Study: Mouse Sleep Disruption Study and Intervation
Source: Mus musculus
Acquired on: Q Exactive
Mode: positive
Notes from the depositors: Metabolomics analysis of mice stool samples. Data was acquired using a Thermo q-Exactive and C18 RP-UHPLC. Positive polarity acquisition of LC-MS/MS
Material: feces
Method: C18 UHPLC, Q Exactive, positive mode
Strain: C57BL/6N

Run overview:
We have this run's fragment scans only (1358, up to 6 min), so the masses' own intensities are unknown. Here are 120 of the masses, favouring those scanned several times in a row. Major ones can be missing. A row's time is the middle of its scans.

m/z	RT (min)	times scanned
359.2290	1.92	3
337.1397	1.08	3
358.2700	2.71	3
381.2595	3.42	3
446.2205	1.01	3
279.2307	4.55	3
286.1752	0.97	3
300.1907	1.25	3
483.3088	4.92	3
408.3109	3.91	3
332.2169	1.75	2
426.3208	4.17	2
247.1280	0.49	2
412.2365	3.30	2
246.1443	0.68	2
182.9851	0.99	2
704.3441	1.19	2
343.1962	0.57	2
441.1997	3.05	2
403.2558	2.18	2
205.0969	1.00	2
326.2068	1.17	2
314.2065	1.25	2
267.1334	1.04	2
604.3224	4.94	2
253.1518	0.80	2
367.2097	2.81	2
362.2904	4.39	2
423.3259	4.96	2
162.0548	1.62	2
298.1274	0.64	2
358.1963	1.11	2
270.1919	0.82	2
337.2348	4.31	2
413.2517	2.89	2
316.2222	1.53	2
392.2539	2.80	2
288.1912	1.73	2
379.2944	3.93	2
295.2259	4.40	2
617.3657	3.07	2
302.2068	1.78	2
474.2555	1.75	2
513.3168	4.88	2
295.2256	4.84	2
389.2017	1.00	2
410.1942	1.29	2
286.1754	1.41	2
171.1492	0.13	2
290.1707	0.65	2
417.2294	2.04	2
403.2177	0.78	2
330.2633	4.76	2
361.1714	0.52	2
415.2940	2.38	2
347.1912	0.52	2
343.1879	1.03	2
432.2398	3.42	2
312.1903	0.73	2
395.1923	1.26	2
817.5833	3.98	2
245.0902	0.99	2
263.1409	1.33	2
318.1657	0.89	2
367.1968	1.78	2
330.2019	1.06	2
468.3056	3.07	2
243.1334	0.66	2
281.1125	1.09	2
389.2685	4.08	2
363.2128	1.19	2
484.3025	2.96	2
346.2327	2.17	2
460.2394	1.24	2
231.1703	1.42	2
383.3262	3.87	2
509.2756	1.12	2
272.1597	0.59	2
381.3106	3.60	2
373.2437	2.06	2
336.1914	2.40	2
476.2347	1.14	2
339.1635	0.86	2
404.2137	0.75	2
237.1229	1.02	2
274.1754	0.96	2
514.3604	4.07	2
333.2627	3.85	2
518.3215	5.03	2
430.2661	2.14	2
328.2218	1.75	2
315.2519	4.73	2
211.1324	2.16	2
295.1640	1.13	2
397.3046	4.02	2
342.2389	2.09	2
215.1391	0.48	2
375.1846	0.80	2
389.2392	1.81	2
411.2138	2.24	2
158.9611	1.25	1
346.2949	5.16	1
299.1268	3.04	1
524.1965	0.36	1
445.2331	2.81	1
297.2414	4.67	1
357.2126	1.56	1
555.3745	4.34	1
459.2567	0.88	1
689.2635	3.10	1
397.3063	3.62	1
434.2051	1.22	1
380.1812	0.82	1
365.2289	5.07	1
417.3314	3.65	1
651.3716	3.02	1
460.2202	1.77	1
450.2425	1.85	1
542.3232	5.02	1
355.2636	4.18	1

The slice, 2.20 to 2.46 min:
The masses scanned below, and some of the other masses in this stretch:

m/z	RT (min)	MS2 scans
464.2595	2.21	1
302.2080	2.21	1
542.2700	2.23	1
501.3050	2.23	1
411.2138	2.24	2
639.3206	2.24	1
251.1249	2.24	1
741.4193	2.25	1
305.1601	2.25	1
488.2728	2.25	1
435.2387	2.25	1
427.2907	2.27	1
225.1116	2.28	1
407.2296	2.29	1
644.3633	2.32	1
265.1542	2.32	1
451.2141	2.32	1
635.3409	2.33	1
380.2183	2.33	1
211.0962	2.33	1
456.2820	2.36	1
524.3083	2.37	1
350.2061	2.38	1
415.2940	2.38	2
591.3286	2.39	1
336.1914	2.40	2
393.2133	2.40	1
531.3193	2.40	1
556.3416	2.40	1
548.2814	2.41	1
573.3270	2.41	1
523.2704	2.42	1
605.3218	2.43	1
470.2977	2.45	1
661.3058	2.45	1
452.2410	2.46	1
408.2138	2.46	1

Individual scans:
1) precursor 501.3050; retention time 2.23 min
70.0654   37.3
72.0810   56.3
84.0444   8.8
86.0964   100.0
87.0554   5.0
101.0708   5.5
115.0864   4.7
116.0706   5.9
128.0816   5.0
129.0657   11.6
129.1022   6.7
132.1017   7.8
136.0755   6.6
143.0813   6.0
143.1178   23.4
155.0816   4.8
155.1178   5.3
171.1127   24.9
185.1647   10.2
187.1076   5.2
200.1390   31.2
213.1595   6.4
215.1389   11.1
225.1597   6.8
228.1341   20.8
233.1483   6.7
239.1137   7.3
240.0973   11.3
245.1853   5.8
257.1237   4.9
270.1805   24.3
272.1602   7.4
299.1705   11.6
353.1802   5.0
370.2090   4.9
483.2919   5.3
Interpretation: Ion C22H41N6O7+, likely [M+H]+ of C22H40N6O7; structure open. Confidence 0.76.
Peak formulas, by exact mass: 70.0654 C4H8N+; 72.0810 C4H10N+; 84.0444 C4H6NO+; 86.0964 C5H12N+; 87.0554 C3H7N2O+; 101.0708 C4H9N2O+; 115.0864 C5H11N2O+; 116.0706 C5H10NO2+; 128.0816 C5H10N3O+; 129.0657 C5H9N2O2+; 129.1022 C6H13N2O+; 132.1017 C6H14NO2+; 136.0755 C8H10NO+; 143.0813 C6H11N2O2+; 143.1178 C7H15N2O+; 155.0816 C7H11N2O2+; 155.1178 C8H15N2O+; 171.1127 C8H15N2O2+; 185.1647 C10H21N2O+; 187.1076 C8H15N2O3+; 200.1390 C9H18N3O2+; 213.1595 C11H21N2O2+; 215.1389 C10H19N2O3+; 225.1597 C12H21N2O2+; 228.1341 C10H18N3O3+; 240.0973 C10H14N3O4+; 245.1853 C12H25N2O3+; 257.1237 C10H17N4O4+; 270.1805 C13H24N3O3+; 272.1602 C12H22N3O4+; 299.1705 C13H23N4O4+; 353.1802 C16H25N4O5+; 370.2090 C16H28N5O5+; 483.2919 C22H39N6O6+

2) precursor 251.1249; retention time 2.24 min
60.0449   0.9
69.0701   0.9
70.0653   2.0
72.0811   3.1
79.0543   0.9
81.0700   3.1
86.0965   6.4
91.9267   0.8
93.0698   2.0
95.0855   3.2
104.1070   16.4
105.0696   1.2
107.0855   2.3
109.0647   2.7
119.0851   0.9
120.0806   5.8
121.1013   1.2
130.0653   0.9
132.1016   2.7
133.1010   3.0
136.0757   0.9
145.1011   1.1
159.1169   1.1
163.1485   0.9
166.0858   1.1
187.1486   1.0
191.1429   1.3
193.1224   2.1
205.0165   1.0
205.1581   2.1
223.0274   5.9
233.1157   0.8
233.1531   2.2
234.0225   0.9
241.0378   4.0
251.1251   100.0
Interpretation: Low-mass fragments fit 130.0653 C9H8N+, 121.1013 C9H13+, 120.0806 C8H10N+, 107.0855 C8H11+, 104.1070 C5H14NO+, 95.0855 C7H11+, 93.0698 C7H9+, 86.0965 C5H12N+, 81.0700 C6H9+, 79.0543 C6H7+, 72.0811 C4H10N+, 70.0653 C4H8N+, 69.0701 C5H9+, 60.0449 C2H6NO+.

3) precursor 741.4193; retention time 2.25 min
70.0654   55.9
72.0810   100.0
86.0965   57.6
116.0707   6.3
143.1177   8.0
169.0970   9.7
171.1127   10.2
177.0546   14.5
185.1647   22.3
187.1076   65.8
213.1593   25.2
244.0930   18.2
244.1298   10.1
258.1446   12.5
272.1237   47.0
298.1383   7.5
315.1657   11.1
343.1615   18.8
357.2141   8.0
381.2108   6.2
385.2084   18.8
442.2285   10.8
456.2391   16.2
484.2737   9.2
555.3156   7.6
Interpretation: Low-mass fragments fit 116.0707 C5H10NO2+, 86.0965 C5H12N+, 72.0810 C4H10N+, 70.0654 C4H8N+.

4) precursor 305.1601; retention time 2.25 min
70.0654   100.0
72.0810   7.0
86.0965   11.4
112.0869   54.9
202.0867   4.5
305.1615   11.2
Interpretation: Best ion formula, uncertain: C15H21N4O3+. Confidence 0.54.
Peak formulas, by exact mass: 70.0654 C4H8N+; 72.0810 C4H10N+; 86.0965 C5H12N+; 112.0869 C5H10N3+; 202.0867 C12H12NO2+; 305.1615 C15H21N4O3+ (precursor)
Chance of each structure for C15H20N4O3 [M+H]+: COc1cc(C=CC(=O)NC2CCCN2C(=N)N)ccc1O (in silico) (0.13); not listed (0.87)

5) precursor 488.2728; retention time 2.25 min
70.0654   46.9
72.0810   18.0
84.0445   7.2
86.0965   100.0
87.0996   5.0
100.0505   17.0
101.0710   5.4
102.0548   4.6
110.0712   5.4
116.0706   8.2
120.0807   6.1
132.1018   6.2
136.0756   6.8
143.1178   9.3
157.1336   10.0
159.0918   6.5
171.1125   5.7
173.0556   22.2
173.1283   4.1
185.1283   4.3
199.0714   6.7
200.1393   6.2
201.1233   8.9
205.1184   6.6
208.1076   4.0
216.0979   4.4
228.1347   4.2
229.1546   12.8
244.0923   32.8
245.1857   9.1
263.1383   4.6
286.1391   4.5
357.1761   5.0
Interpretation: Best ion formula, uncertain: C21H38N5O8+. Confidence 0.61.
Peak formulas, by exact mass: 70.0654 C4H8N+; 72.0810 C4H10N+; 84.0445 C4H6NO+; 86.0965 C5H12N+; 100.0505 C3H6N3O+; 101.0710 C4H9N2O+; 110.0712 C5H8N3+; 116.0706 C5H10NO2+; 120.0807 C8H10N+; 132.1018 C6H14NO2+; 136.0756 C8H10NO+; 143.1178 C7H15N2O+; 157.1336 C8H17N2O+; 159.0918 C10H11N2+; 171.1125 C8H15N2O2+; 173.0556 C6H9N2O4+; 173.1283 C8H17N2O2+; 185.1283 C9H17N2O2+; 199.0714 C8H11N2O4+; 200.1393 C9H18N3O2+; 201.1233 C9H17N2O3+; 205.1184 C8H17N2O4+; 208.1076 C10H14N3O2+; 216.0979 C8H14N3O4+; 228.1347 C10H18N3O3+; 229.1546 C11H21N2O3+; 244.0923 C9H14N3O5+; 245.1857 C12H25N2O3+; 263.1383 C14H19N2O3+; 286.1391 C12H20N3O5+; 357.1761 C15H25N4O6+

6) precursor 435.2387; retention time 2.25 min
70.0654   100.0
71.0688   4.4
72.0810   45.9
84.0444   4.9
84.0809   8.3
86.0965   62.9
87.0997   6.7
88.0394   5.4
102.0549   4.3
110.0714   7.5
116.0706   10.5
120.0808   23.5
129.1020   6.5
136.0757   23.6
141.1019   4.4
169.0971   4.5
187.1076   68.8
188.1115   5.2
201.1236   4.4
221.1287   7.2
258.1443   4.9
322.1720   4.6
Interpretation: Tentative formulas, best first: C25H31N4O3+ 0.20. Low-mass fragments fit 120.0808 C8H10N+, 116.0706 C5H10NO2+, 88.0394 C3H6NO2+, 86.0965 C5H12N+, 84.0809 C5H10N+, 72.0810 C4H10N+, 70.0654 C4H8N+.

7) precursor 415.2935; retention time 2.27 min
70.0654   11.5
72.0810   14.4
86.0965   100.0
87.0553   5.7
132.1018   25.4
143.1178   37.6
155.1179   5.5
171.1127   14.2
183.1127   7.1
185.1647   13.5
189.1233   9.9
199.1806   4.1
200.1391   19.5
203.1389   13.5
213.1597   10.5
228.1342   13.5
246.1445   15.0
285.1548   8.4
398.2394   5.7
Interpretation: Best ion formula, uncertain: C20H39N4O5+. Confidence 0.53.
Peak formulas, by exact mass: 70.0654 C4H8N+; 72.0810 C4H10N+; 86.0965 C5H12N+; 87.0553 C3H7N2O+; 132.1018 C6H14NO2+; 143.1178 C7H15N2O+; 155.1179 C8H15N2O+; 171.1127 C8H15N2O2+; 183.1127 C9H15N2O2+; 185.1647 C10H21N2O+; 189.1233 C8H17N2O3+; 199.1806 C11H23N2O+; 200.1391 C9H18N3O2+; 203.1389 C9H19N2O3+; 213.1597 C11H21N2O2+; 228.1342 C10H18N3O3+; 246.1445 C10H20N3O4+; 285.1548 C12H21N4O4+

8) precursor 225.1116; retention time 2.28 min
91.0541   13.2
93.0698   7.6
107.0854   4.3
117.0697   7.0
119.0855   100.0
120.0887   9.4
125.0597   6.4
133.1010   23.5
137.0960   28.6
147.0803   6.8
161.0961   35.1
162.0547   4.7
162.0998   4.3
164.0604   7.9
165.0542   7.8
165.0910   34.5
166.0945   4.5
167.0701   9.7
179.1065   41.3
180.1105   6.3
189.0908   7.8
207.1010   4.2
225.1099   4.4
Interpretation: Ion C12H17O4+, likely [M+H]+ of C12H16O4; structure open. Confidence 0.71.
Peak formulas, by exact mass: 91.0541 C7H7+; 93.0698 C7H9+; 107.0854 C8H11+; 117.0697 C9H9+; 119.0855 C9H11+; 125.0597 C7H9O2+; 133.1010 C10H13+; 137.0960 C9H13O+; 147.0803 C10H11O+; 161.0961 C11H13O+; 165.0542 C9H9O3+; 165.0910 C10H13O2+; 167.0701 C9H11O3+; 179.1065 C11H15O2+; 189.0908 C12H13O2+; 207.1010 C12H15O3+; 225.1099 C12H17O4+ (precursor)

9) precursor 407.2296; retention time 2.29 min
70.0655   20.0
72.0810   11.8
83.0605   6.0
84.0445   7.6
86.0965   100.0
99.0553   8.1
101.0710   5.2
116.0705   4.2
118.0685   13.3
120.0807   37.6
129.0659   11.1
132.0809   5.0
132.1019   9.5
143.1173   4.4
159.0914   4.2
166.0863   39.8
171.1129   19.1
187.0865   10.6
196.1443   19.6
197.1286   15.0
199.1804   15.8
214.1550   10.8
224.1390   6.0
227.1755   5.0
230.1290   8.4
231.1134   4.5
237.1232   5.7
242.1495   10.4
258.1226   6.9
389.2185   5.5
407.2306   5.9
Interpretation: Tentatively Gln-Ile-Phe, CCC(C)C(NC(=O)C(N)CCC(N)=O)C(=O)NC(Cc1ccccc1)C(=O)O or a related isomer (C20H30N4O5, [M+H]+). Confidence 0.52. Class: Polypeptides.
Peak formulas, by exact mass: 70.0655 C4H8N+; 72.0810 C4H10N+; 83.0605 C4H7N2+; 84.0445 C4H6NO+; 86.0965 C5H12N+; 99.0553 C4H7N2O+; 101.0710 C4H9N2O+; 116.0705 C5H10NO2+; 120.0807 C8H10N+; 129.0659 C5H9N2O2+; 132.0809 C9H10N+; 132.1019 C6H14NO2+; 143.1173 C7H15N2O+; 159.0914 C10H11N2+; 166.0863 C9H12NO2+; 171.1129 C8H15N2O2+; 187.0865 C11H11N2O+; 196.1443 C10H18N3O+; 197.1286 C10H17N2O2+; 199.1804 C11H23N2O+; 214.1550 C10H20N3O2+; 224.1390 C11H18N3O2+; 227.1755 C12H23N2O2+; 230.1290 C13H16N3O+; 231.1134 C13H15N2O2+; 237.1232 C12H17N2O3+; 242.1495 C11H20N3O3+; 258.1226 C14H16N3O2+; 389.2185 C20H29N4O4+; 407.2306 C20H31N4O5+ (precursor)
Chance of each structure for C20H30N4O5 [M+H]+: Gln-Ile-Phe, CCC(C)C(NC(=O)C(N)CCC(N)=O)C(=O)NC(Cc1ccccc1)C(=O)O (0.26); Gln-Leu-Phe, CC(C)CC(NC(=O)C(N)CCC(N)=O)C(=O)NC(Cc1ccccc1)C(=O)O (0.08); not listed (0.66)

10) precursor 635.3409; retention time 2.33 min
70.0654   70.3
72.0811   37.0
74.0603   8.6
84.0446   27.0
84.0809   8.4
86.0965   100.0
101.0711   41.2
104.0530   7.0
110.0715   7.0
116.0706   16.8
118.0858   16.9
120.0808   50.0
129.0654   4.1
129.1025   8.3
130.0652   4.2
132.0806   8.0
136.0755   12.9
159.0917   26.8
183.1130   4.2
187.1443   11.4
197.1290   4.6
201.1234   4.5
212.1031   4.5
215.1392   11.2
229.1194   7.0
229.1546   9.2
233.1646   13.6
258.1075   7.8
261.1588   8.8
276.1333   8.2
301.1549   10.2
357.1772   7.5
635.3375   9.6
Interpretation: Low-mass fragments fit 159.0917 C10H11N2+, 132.0806 C9H10N+, 129.1025 C6H13N2O+, 120.0808 C8H10N+, 118.0858 C5H12NO2+, 116.0706 C5H10NO2+, 101.0711 C4H9N2O+, 86.0965 C5H12N+, 84.0809 C5H10N+, 84.0446 C4H6NO+, 74.0603 C3H8NO+, 72.0811 C4H10N+, 70.0654 C4H8N+.

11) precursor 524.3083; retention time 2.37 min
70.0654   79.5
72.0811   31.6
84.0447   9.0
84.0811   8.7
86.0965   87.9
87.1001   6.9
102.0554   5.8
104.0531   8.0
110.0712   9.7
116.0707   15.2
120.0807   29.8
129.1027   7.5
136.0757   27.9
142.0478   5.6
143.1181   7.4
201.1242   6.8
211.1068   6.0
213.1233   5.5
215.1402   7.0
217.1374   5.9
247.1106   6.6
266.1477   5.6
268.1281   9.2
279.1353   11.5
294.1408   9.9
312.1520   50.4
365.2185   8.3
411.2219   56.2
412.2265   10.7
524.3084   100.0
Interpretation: Low-mass fragments fit 143.1181 C7H15N2O+, 129.1027 C6H13N2O+, 120.0807 C8H10N+, 116.0707 C5H10NO2+, 102.0554 C4H8NO2+, 86.0965 C5H12N+, 84.0811 C5H10N+, 84.0447 C4H6NO+, 72.0811 C4H10N+, 70.0654 C4H8N+.

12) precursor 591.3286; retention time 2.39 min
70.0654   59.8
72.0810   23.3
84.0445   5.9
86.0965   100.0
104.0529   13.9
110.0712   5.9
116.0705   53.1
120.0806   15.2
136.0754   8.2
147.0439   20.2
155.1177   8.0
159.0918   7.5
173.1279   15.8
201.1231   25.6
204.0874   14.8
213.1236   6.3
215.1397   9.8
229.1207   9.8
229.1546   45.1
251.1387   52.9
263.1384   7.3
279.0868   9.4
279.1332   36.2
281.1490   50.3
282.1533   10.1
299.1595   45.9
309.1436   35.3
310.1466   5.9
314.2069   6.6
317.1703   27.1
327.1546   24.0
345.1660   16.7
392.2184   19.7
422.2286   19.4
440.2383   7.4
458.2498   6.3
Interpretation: Low-mass fragments fit 120.0806 C8H10N+, 116.0705 C5H10NO2+, 86.0965 C5H12N+, 84.0445 C4H6NO+, 72.0810 C4H10N+, 70.0654 C4H8N+.

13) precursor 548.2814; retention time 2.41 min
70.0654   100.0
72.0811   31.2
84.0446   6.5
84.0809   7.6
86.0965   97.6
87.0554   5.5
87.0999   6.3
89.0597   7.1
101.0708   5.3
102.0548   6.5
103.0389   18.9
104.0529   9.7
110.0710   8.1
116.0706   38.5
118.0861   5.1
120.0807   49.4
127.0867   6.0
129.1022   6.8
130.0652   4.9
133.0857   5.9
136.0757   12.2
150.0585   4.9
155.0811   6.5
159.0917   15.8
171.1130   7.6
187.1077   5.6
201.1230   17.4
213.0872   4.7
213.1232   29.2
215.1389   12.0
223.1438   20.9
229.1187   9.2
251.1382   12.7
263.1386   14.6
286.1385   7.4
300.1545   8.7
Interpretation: Tentative formulas, best first: C24H42N3O11+ 0.09. Low-mass fragments fit 159.0917 C10H11N2+, 120.0807 C8H10N+, 118.0861 C5H12NO2+, 116.0706 C5H10NO2+, 103.0389 C4H7O3+, 102.0548 C4H8NO2+, 101.0708 C4H9N2O+, 89.0597 C4H9O2+, 87.0554 C3H7N2O+, 86.0965 C5H12N+, 84.0809 C5H10N+, 84.0446 C4H6NO+, 72.0811 C4H10N+, 70.0654 C4H8N+.

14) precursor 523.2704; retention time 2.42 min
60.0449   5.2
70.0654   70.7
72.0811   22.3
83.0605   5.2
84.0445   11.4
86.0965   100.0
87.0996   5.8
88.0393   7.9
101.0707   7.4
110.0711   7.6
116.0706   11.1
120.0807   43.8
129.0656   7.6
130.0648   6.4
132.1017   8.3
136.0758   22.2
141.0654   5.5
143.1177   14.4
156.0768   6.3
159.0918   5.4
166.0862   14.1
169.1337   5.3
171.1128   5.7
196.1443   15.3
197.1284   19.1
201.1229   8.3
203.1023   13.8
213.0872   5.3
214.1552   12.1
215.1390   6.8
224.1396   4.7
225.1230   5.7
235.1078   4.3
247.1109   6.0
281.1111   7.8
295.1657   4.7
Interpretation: Low-mass fragments fit 141.0654 C6H9N2O2+, 130.0648 C9H8N+, 129.0656 C5H9N2O2+, 120.0807 C8H10N+, 116.0706 C5H10NO2+, 101.0707 C4H9N2O+, 88.0393 C3H6NO2+, 86.0965 C5H12N+, 84.0445 C4H6NO+, 83.0605 C4H7N2+, 72.0811 C4H10N+, 70.0654 C4H8N+, 60.0449 C2H6NO+.

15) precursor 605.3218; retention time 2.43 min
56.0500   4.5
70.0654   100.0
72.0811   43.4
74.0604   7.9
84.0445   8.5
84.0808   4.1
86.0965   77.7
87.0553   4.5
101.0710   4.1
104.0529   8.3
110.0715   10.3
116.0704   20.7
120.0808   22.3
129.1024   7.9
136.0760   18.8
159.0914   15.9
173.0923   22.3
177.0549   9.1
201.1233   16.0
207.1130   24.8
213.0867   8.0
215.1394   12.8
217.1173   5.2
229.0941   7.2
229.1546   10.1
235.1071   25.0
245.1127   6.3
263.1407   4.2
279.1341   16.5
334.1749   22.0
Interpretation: Low-mass fragments fit 159.0914 C10H11N2+, 136.0760 C8H10NO+, 129.1024 C6H13N2O+, 120.0808 C8H10N+, 116.0704 C5H10NO2+, 86.0965 C5H12N+, 84.0445 C4H6NO+, 74.0604 C3H8NO+, 72.0811 C4H10N+, 70.0654 C4H8N+.

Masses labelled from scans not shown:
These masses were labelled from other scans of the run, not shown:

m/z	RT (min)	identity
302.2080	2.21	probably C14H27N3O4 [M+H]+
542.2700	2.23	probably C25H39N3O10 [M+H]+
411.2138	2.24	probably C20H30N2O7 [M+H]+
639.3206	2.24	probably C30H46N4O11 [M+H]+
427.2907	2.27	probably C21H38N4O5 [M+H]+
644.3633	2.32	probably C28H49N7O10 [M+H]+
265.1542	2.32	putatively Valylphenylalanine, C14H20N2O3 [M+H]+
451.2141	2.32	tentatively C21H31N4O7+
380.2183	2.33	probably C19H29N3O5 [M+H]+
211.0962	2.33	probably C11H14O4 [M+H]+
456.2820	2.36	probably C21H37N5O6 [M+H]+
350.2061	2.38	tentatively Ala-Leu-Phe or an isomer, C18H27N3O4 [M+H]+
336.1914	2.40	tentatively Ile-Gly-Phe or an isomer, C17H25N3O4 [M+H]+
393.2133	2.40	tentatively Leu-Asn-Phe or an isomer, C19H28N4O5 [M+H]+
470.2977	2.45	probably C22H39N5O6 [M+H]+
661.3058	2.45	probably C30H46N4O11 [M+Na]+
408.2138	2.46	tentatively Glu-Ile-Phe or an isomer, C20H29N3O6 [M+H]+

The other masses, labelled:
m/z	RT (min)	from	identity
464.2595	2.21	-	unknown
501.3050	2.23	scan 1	probably C22H40N6O7 [M+H]+
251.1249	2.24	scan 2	unknown
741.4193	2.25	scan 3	unknown
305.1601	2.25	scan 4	tentatively C15H21N4O3+
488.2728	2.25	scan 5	tentatively C21H38N5O8+
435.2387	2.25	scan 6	unknown
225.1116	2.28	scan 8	probably C12H16O4 [M+H]+
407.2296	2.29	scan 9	tentatively Gln-Ile-Phe or an isomer, C20H30N4O5 [M+H]+
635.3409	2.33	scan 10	unknown
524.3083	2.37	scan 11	unknown
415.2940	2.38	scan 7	tentatively C20H39N4O5+
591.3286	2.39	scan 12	unknown
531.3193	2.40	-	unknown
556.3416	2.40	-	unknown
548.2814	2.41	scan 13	unknown
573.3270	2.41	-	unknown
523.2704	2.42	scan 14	unknown
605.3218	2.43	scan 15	unknown
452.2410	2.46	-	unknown